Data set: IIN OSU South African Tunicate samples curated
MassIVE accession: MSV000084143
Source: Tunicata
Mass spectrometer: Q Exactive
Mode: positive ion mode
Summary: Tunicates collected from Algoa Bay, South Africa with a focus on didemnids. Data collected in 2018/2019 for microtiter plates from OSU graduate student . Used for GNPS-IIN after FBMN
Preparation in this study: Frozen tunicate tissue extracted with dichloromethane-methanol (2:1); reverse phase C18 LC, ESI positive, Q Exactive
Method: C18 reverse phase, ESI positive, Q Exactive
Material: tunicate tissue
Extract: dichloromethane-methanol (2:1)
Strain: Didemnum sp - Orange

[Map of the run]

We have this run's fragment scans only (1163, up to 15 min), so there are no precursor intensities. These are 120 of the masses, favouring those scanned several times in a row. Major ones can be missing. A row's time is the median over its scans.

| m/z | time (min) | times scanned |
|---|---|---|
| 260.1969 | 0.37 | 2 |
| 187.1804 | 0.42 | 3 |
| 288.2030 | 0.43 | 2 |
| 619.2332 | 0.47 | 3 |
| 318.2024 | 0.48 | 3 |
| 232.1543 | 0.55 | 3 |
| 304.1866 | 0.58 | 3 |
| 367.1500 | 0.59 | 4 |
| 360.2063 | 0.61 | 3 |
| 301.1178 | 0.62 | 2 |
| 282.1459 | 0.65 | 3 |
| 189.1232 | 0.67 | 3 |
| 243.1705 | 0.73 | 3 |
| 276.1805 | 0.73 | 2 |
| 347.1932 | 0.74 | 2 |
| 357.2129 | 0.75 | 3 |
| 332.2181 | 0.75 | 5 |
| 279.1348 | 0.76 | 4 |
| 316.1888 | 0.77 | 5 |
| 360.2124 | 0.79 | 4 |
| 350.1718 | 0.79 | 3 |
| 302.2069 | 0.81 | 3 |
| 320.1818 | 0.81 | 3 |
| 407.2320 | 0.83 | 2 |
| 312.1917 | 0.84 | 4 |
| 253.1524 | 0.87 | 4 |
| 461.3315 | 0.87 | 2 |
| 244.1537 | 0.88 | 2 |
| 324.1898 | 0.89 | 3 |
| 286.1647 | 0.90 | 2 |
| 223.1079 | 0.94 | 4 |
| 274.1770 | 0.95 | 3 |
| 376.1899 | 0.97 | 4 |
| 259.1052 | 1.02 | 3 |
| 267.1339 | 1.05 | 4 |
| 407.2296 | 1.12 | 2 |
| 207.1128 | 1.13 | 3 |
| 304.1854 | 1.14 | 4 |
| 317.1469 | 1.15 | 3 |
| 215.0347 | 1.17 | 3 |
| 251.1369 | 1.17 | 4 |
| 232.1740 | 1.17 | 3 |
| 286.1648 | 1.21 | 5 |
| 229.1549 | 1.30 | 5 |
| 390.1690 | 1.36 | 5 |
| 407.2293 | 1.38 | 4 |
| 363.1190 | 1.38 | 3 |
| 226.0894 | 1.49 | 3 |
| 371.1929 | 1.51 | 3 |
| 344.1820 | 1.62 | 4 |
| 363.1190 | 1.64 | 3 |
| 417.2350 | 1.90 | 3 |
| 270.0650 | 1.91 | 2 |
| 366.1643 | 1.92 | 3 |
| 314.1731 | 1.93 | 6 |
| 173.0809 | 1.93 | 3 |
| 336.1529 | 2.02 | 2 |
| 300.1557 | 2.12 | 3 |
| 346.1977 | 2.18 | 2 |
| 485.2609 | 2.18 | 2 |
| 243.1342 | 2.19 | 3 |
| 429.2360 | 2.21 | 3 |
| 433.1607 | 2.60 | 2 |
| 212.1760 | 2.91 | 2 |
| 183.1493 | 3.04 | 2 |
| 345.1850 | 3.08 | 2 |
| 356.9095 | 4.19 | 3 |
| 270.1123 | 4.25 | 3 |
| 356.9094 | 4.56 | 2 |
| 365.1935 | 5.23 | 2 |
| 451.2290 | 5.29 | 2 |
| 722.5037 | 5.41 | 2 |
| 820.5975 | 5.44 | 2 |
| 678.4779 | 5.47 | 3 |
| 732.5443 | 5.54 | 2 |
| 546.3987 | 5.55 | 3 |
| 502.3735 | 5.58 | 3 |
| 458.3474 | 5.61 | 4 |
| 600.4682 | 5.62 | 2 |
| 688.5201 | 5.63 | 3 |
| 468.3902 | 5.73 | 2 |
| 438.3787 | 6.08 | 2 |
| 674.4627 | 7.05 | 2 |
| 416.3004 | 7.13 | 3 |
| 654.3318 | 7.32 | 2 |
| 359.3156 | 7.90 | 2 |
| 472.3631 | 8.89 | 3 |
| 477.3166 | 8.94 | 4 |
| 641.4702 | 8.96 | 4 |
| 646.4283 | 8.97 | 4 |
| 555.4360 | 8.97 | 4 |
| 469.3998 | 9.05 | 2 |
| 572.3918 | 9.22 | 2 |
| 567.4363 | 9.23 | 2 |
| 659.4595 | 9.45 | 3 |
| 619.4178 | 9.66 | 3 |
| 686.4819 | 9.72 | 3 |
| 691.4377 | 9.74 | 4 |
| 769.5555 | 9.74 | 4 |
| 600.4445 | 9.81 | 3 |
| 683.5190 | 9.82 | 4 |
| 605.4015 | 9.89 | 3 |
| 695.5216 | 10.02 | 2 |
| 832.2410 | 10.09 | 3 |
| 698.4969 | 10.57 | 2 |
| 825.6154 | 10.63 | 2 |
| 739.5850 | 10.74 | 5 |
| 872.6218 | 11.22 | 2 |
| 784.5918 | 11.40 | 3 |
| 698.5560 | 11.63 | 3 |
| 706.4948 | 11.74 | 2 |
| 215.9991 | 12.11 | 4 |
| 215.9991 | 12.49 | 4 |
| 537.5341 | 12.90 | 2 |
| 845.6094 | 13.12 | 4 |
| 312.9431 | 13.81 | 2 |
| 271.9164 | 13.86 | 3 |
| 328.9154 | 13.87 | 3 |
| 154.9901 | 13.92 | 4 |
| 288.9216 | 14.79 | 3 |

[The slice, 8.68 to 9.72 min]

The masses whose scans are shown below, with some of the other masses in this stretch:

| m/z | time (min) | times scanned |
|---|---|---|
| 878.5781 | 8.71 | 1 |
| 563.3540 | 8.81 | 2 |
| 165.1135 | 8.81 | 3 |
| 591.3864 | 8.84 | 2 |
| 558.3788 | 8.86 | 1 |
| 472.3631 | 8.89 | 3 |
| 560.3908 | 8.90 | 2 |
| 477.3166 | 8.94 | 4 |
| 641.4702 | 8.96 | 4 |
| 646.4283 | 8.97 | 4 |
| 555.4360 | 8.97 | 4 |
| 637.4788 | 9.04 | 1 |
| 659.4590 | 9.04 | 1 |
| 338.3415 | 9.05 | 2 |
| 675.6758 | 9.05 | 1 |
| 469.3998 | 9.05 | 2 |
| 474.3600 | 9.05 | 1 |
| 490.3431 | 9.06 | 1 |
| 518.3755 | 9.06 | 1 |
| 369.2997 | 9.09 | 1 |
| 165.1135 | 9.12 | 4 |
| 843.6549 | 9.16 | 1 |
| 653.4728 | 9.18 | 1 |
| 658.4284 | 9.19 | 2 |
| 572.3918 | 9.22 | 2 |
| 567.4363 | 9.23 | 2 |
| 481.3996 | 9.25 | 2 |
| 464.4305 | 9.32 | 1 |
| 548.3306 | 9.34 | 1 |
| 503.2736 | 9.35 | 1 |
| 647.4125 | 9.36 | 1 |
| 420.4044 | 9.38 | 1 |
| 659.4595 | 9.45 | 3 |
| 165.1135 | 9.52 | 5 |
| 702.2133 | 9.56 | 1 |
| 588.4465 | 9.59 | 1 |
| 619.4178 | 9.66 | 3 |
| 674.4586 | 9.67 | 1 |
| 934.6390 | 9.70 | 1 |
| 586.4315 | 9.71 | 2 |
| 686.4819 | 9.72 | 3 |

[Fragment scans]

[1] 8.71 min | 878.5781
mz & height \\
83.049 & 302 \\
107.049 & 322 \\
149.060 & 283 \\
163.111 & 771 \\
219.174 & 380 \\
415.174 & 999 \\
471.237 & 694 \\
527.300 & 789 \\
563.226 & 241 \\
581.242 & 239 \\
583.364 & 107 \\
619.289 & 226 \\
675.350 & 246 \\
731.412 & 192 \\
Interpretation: Likely formula C52H76O10 ([M+NH4]+, ion C52H80NO10+). Class: Benzene and substituted derivatives.
Peak assignments: 83.049 = C5H7O+ | 107.049 = C7H7O+ | 149.060 = C9H9O2+ | 163.111 = C11H15O+ | 219.174 = C15H23O+ | 415.174 = C23H27O7+ | 471.237 = C27H35O7+ | 527.300 = C31H43O7+ | 581.242 = C32H37O10+ | 583.364 = C35H51O7+

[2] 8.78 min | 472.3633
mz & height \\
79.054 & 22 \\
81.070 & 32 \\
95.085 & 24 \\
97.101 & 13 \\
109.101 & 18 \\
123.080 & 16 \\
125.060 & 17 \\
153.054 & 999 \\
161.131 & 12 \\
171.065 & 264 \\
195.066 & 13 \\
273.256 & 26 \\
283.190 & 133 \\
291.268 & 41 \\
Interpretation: Likely formula C26H46O6 ([M+NH4]+, ion C26H50NO6+).
Peak assignments: 153.054 = C8H9O3+ | 171.065 = C8H11O4+ | 283.190 = C16H27O4+ (loss of C10H23NO2) | 291.268 = C20H35O+ (loss of C6H15NO5)

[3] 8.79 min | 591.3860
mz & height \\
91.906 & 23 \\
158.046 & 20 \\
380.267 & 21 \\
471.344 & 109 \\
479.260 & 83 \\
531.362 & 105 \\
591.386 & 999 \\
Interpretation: Tentative composition C32H56NaO8+.
Peak assignments: 471.344 = C28H48NaO4+ (loss of C4H8O4) | 479.260 = C24H40NaO8+ (loss of C8H16) | 531.362 = C30H52NaO6+ (loss of C2H4O2) | 591.386 = precursor

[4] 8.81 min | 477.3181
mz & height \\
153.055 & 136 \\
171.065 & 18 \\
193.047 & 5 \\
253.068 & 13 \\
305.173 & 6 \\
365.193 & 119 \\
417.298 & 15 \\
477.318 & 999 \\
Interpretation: Elutes with scan 2, and the two masses fit one molecule, C26H46O6, as [M+NH4]+ there and [M+Na]+ here. The ion is then C26H46NaO6+.
Peak assignments: 153.055 = C8H9O3+ | 171.065 = C8H11O4+ | 253.068 = C10H14NaO6+ | 305.173 = C16H26NaO4+ (loss of C10H20O2) | 365.193 = C18H30NaO6+ (loss of C8H16) | 417.298 = C24H42NaO4+ (loss of C2H4O2) | 477.318 = precursor

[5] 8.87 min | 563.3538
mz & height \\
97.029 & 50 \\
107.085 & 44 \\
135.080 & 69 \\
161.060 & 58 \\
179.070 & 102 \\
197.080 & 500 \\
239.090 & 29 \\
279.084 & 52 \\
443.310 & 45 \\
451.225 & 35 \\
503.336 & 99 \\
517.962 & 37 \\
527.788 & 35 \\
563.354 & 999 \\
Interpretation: Low-mass fragments fit 107.085 C8H11+, 97.029 C5H5O2+. Candidate ion formulas, none certain: C27H51N2O10+ 0.30.

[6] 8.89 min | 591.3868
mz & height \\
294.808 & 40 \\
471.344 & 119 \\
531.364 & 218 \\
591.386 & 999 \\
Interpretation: Ion formula C32H56NaO8+; adduct and structure open.
Peak assignments: 531.364 = C30H52NaO6+ (loss of C2H4O2) | 591.386 = precursor

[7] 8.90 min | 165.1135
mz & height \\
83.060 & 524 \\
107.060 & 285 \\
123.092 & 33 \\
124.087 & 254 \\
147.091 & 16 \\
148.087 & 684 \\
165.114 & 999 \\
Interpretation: Ion formula C8H13N4+; adduct and structure open.
Peak assignments: 83.060 = C4H7N2+ (loss of C4H6N2) | 107.060 = C6H7N2+ (loss of C2H6N2) | 123.092 = C7H11N2+ (loss of CH2N2) | 124.087 = C6H10N3+ (loss of C2H3N) | 148.087 = C8H10N3+ (loss of NH3) | 165.114 = precursor

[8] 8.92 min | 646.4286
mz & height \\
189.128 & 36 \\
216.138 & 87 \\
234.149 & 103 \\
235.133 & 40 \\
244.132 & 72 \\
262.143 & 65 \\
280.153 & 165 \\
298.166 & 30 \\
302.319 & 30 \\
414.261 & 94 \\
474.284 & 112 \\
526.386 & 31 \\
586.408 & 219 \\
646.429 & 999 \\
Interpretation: Likely formula C35H61NO8 ([M+Na]+, ion C35H61NNaO8+).
Peak assignments: 189.128 = C13H17O+ | 216.138 = C14H18NO+ | 234.149 = C14H20NO2+ | 235.133 = C14H19O3+ | 244.132 = C15H18NO2+ | 262.143 = C15H20NO3+ | 298.166 = C15H24NO5+ | 414.261 = C23H37NNaO4+ | 474.284 = C25H41NNaO6+ (loss of C10H20O2) | 586.408 = C33H57NNaO6+ (loss of C2H4O2) | 646.429 = precursor

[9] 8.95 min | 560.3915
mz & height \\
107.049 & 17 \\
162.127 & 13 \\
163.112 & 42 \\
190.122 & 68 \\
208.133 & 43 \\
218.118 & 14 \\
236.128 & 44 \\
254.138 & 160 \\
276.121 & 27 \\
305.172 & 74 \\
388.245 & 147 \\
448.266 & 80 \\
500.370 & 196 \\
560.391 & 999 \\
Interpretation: Tentative composition C31H55NNaO6+.
Peak assignments: 107.049 = C7H7O+ | 162.127 = C11H16N+ | 163.112 = C11H15O+ | 190.122 = C12H16NO+ | 208.133 = C12H18NO2+ | 218.118 = C13H16NO2+ | 236.128 = C13H18NO3+ | 254.138 = C13H20NO4+ | 305.172 = C16H26NaO4+ | 388.245 = C21H35NNaO4+ (loss of C10H20O2) | 448.266 = C23H39NNaO6+ (loss of C8H16) | 500.370 = C29H51NNaO4+ (loss of C2H4O2) | 560.391 = precursor

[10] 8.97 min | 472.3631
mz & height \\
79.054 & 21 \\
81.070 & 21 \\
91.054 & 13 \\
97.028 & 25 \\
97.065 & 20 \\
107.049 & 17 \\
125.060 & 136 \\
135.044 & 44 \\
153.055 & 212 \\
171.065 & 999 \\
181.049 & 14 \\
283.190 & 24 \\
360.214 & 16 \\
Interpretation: Likely formula C26H46O6 ([M+NH4]+, ion C26H50NO6+).
Peak assignments: 125.060 = C7H9O2+ | 135.044 = C8H7O2+ | 153.055 = C8H9O3+ | 171.065 = C8H11O4+

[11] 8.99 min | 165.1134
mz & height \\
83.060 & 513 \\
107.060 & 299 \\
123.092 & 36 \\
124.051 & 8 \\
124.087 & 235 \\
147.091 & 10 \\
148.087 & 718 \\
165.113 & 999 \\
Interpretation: Ion formula C8H13N4+; adduct and structure open.
Peak assignments: 83.060 = C4H7N2+ (loss of C4H6N2) | 107.060 = C6H7N2+ (loss of C2H6N2) | 123.092 = C7H11N2+ (loss of CH2N2) | 124.087 = C6H10N3+ (loss of C2H3N) | 148.087 = C8H10N3+ (loss of NH3) | 165.113 = precursor

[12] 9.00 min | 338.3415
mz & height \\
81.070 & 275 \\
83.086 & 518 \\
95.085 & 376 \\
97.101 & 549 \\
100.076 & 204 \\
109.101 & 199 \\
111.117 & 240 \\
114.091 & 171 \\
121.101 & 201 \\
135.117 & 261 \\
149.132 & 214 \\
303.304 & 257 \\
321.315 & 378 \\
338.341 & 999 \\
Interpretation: Ion formula C22H44NO+; adduct and structure open. Class: Fatty Acyls.
Peak assignments: 81.070 = C6H9+ | 83.086 = C6H11+ | 95.085 = C7H11+ | 97.101 = C7H13+ | 100.076 = C5H10NO+ | 109.101 = C8H13+ | 111.117 = C8H15+ | 114.091 = C6H12NO+ | 121.101 = C9H13+ | 135.117 = C10H15+ | 149.132 = C11H17+ | 303.304 = C22H39+ (loss of H2O + NH3) | 321.315 = C22H41O+ (loss of NH3) | 338.341 = precursor

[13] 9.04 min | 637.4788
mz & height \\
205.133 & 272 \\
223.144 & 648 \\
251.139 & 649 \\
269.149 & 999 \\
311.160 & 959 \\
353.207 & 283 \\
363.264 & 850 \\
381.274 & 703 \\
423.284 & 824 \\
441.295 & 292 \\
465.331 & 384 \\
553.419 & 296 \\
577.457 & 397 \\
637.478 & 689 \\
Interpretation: Losses from the precursor: C2H4O2 to 577.457. Candidate ion formulas, none certain: C36H65N2O7+ 0.19.

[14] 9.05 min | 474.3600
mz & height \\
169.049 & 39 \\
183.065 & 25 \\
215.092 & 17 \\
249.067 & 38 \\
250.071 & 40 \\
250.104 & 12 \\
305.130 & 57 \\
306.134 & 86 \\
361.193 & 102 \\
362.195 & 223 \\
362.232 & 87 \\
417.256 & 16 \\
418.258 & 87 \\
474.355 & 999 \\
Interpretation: Tentative composition C26H50NO6+. The selected precursor is its M+2 isotope peak.

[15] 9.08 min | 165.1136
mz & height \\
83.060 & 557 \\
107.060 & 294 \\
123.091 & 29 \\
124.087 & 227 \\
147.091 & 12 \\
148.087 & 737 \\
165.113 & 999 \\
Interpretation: Ion formula C8H13N4+; adduct and structure open.
Peak assignments: 83.060 = C4H7N2+ (loss of C4H6N2) | 107.060 = C6H7N2+ (loss of C2H6N2) | 124.087 = C6H10N3+ (loss of C2H3N) | 148.087 = C8H10N3+ (loss of NH3) | 165.113 = precursor

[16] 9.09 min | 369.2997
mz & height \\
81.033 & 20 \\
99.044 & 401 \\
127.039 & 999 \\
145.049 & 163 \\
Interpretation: Likely formula C22H40O4 ([M+H]+, ion C22H41O4+).
Peak assignments: 99.044 = C5H7O2+ | 127.039 = C6H7O3+ | 145.049 = C6H9O4+

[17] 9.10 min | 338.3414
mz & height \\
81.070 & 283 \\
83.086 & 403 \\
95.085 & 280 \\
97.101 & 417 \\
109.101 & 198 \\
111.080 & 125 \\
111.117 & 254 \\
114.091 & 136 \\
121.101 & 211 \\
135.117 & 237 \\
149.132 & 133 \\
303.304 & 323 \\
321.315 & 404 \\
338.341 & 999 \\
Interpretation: Ion formula C22H44NO+; adduct and structure open. Class: Fatty Acyls.
Peak assignments: 81.070 = C6H9+ | 83.086 = C6H11+ | 95.085 = C7H11+ | 97.101 = C7H13+ | 109.101 = C8H13+ | 111.080 = C7H11O+ | 111.117 = C8H15+ | 114.091 = C6H12NO+ | 121.101 = C9H13+ | 135.117 = C10H15+ | 149.132 = C11H17+ | 303.304 = C22H39+ (loss of H2O + NH3) | 321.315 = C22H41O+ (loss of NH3) | 338.341 = precursor

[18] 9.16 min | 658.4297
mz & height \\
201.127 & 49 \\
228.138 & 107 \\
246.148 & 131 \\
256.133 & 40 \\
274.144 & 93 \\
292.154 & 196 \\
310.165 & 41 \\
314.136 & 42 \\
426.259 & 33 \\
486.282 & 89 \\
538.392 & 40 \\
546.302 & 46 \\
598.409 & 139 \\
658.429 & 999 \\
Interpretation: Tentative composition C36H61NNaO8+. Another ion of the same compound would help confirm this.
Peak assignments: 201.127 = C14H17O+ | 228.138 = C15H18NO+ | 256.133 = C16H18NO2+ | 274.144 = C16H20NO3+ | 292.154 = C16H22NO4+ | 310.165 = C16H24NO5+ | 314.136 = C16H21NNaO4+ | 486.282 = C26H41NNaO6+ (loss of C10H20O2) | 538.392 = C34H52NO4+ | 546.302 = C28H45NNaO8+ (loss of C8H16) | 658.429 = precursor

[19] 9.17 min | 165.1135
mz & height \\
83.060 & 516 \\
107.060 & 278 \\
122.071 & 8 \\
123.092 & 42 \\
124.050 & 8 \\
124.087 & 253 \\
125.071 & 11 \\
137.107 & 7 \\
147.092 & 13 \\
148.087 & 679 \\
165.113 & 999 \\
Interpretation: Ion formula C8H13N4+; adduct and structure open.
Peak assignments: 83.060 = C4H7N2+ (loss of C4H6N2) | 107.060 = C6H7N2+ (loss of C2H6N2) | 123.092 = C7H11N2+ (loss of CH2N2) | 124.087 = C6H10N3+ (loss of C2H3N) | 148.087 = C8H10N3+ (loss of NH3) | 165.113 = precursor

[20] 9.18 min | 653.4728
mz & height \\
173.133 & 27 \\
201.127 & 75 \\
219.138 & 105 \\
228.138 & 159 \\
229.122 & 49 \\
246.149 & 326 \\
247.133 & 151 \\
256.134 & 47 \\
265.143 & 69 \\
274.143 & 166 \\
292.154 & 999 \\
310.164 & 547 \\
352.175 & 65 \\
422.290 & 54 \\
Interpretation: Tentative composition C36H65N2O8+.
Peak assignments: 201.127 = C14H17O+ | 219.138 = C14H19O2+ | 228.138 = C15H18NO+ | 229.122 = C15H17O2+ | 246.149 = C15H20NO2+ | 247.133 = C15H19O3+ | 256.134 = C16H18NO2+ | 265.143 = C15H21O4+ | 274.143 = C16H20NO3+ | 292.154 = C16H22NO4+ | 310.164 = C16H24NO5+ | 352.175 = C18H26NO6+ | 422.290 = C24H40NO5+

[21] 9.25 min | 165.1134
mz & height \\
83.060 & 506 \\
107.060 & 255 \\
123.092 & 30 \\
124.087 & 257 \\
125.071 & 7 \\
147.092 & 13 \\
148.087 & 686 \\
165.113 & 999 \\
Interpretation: Ion formula C8H13N4+; adduct and structure open.
Peak assignments: 83.060 = C4H7N2+ (loss of C4H6N2) | 107.060 = C6H7N2+ (loss of C2H6N2) | 123.092 = C7H11N2+ (loss of CH2N2) | 124.087 = C6H10N3+ (loss of C2H3N) | 148.087 = C8H10N3+ (loss of NH3) | 165.113 = precursor

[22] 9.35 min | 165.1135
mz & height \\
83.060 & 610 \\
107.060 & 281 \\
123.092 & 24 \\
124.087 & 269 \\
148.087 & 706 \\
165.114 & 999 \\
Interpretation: Ion formula C8H13N4+; adduct and structure open.
Peak assignments: 83.060 = C4H7N2+ (loss of C4H6N2) | 107.060 = C6H7N2+ (loss of C2H6N2) | 124.087 = C6H10N3+ (loss of C2H3N) | 148.087 = C8H10N3+ (loss of NH3) | 165.114 = precursor

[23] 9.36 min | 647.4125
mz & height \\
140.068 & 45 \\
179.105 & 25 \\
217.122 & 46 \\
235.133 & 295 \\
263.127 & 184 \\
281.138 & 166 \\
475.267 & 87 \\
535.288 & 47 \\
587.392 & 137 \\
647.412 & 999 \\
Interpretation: Tentative composition C35H60NaO9+.
Peak assignments: 179.105 = C9H16NaO2+ | 217.122 = C14H17O2+ | 235.133 = C14H19O3+ | 263.127 = C15H19O4+ | 281.138 = C15H21O5+ | 475.267 = C25H40NaO7+ (loss of C10H20O2) | 535.288 = C27H44NaO9+ (loss of C8H16) | 587.392 = C33H56NaO7+ (loss of C2H4O2) | 647.412 = precursor

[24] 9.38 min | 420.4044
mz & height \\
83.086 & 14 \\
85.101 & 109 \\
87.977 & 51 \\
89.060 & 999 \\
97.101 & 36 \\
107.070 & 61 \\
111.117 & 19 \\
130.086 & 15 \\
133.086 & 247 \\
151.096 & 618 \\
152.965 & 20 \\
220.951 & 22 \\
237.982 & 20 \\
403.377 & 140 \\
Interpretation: Likely formula C24H50O4 ([M+NH4]+, ion C24H54NO4+).
Chance of each structure for C24H50O4 [M+NH4]+: 2-[2-(2-octadecoxyethoxy)ethoxy]ethanol, CCCCCCCCCCCCCCCCCCOCCOCCOCCO: 0.61 | CC(C)CCCCCCCCCCCCCCCOCCOCCOCCO (in silico): 0.03 | none of these: 0.36
Peak assignments: 85.101 = C6H13+ | 107.070 = C4H11O3+ | 151.096 = C6H15O4+ | 403.377 = C24H51O4+ (loss of NH3)

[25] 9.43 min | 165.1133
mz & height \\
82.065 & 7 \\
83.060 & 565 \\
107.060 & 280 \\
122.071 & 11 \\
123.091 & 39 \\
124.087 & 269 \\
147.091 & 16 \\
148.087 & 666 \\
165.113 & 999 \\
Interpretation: Ion formula C8H13N4+; adduct and structure open.
Peak assignments: 83.060 = C4H7N2+ (loss of C4H6N2) | 107.060 = C6H7N2+ (loss of C2H6N2) | 123.091 = C7H11N2+ (loss of CH2N2) | 124.087 = C6H10N3+ (loss of C2H3N) | 148.087 = C8H10N3+ (loss of NH3) | 165.113 = precursor

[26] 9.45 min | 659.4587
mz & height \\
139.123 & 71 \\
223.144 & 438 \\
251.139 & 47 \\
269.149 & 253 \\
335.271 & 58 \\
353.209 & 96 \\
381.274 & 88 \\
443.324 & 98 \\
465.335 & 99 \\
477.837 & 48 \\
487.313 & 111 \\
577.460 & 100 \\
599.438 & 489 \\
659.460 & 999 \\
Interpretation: Likely formula C36H64N2O7 ([M+Na]+, ion C36H64N2NaO7+).
Peak assignments: 139.123 = C8H15N2+ | 223.144 = C12H19N2O2+ | 269.149 = C13H21N2O4+ | 443.324 = C25H44N2NaO3+ | 487.313 = C26H44N2NaO5+ (loss of C10H20O2) | 577.460 = C34H61N2O5+ (loss of C2H3NaO2) | 599.438 = C34H60N2NaO5+ (loss of C2H4O2) | 659.460 = precursor

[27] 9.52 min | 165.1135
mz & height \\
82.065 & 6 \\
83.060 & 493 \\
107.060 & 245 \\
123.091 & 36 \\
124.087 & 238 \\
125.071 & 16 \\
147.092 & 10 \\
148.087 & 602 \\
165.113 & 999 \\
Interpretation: Ion formula C8H13N4+; adduct and structure open.
Peak assignments: 83.060 = C4H7N2+ (loss of C4H6N2) | 107.060 = C6H7N2+ (loss of C2H6N2) | 123.091 = C7H11N2+ (loss of CH2N2) | 124.087 = C6H10N3+ (loss of C2H3N) | 148.087 = C8H10N3+ (loss of NH3) | 165.113 = precursor

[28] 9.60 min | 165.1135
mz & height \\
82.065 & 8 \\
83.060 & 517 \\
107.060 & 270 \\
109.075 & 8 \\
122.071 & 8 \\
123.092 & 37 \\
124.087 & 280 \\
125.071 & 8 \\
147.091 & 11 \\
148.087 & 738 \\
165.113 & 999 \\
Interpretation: Ion formula C8H13N4+; adduct and structure open.
Peak assignments: 83.060 = C4H7N2+ (loss of C4H6N2) | 107.060 = C6H7N2+ (loss of C2H6N2) | 123.092 = C7H11N2+ (loss of CH2N2) | 124.087 = C6H10N3+ (loss of C2H3N) | 148.087 = C8H10N3+ (loss of NH3) | 165.113 = precursor

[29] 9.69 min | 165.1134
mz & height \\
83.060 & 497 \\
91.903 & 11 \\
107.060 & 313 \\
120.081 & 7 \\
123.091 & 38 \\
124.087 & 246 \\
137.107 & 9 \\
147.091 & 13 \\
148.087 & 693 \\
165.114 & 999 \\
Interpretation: Ion formula C8H13N4+; adduct and structure open.
Peak assignments: 83.060 = C4H7N2+ (loss of C4H6N2) | 107.060 = C6H7N2+ (loss of C2H6N2) | 123.091 = C7H11N2+ (loss of CH2N2) | 124.087 = C6H10N3+ (loss of C2H3N) | 148.087 = C8H10N3+ (loss of NH3) | 165.114 = precursor

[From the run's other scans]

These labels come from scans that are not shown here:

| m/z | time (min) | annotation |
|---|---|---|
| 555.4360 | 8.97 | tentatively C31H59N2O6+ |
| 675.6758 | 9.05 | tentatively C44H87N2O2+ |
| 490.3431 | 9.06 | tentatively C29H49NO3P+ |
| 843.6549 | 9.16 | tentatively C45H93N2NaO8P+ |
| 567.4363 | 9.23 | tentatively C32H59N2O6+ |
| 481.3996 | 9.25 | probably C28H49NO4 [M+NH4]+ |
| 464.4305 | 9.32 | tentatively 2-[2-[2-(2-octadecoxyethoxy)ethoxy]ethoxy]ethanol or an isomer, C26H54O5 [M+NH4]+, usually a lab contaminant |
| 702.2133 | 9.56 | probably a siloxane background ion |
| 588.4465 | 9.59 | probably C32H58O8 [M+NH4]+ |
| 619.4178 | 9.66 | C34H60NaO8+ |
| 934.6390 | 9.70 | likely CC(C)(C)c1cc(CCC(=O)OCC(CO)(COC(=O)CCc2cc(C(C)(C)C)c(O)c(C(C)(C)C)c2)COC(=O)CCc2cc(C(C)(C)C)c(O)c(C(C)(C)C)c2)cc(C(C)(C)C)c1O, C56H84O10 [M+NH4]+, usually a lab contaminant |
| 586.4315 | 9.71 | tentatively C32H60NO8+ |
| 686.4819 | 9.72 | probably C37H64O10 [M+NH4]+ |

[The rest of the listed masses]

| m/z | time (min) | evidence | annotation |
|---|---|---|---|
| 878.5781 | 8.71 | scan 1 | probably C52H76O10 [M+NH4]+ |
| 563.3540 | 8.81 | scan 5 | unknown |
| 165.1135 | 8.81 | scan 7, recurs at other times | C8H13N4+ (perhaps background, or a peak's tail) |
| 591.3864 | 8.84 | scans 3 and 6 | tentatively C32H56NaO8+ |
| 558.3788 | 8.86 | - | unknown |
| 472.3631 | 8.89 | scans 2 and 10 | probably C26H46O6 [M+NH4]+ |
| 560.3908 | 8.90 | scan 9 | tentatively C31H55NNaO6+ |
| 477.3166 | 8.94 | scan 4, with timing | probably [M+Na]+ of the molecule that gives 472.3631 (C26H46O6) |
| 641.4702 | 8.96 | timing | probably [M+NH4]+ of the molecule that gives 646.4283 (C35H61NO8) |
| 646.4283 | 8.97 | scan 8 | probably C35H61NO8 [M+Na]+ |
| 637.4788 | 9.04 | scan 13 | unknown |
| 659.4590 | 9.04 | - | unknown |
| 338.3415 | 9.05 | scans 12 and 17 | C22H44NO+ |
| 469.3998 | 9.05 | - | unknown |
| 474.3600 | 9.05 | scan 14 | perhaps an isotope peak of C26H50NO6+ |
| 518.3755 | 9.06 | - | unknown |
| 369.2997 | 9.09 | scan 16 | probably C22H40O4 [M+H]+ |
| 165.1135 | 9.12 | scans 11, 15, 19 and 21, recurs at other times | C8H13N4+ (perhaps background, or a peak's tail) |
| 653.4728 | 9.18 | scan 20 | tentatively C36H65N2O8+ |
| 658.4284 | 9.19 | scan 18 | tentatively C36H61NNaO8+ |
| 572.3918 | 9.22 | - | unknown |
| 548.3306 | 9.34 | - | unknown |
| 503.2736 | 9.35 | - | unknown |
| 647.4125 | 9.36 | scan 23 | tentatively C35H60NaO9+ |
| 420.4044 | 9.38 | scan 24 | probably C24H50O4 [M+NH4]+ |
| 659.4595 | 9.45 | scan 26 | probably C36H64N2O7 [M+Na]+ |
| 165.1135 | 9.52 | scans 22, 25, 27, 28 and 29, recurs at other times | C8H13N4+ (perhaps background, or a peak's tail) |
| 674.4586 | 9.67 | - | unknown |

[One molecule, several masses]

- At 8.89 min, 2 masses probably come from one molecule, C26H46O6: 472.3631 [M+NH4]+ and 477.3166 [M+Na]+.
- At 8.97 min, 2 masses probably come from one molecule, C35H61NO8: 646.4283 [M+Na]+ and 641.4702 [M+NH4]+.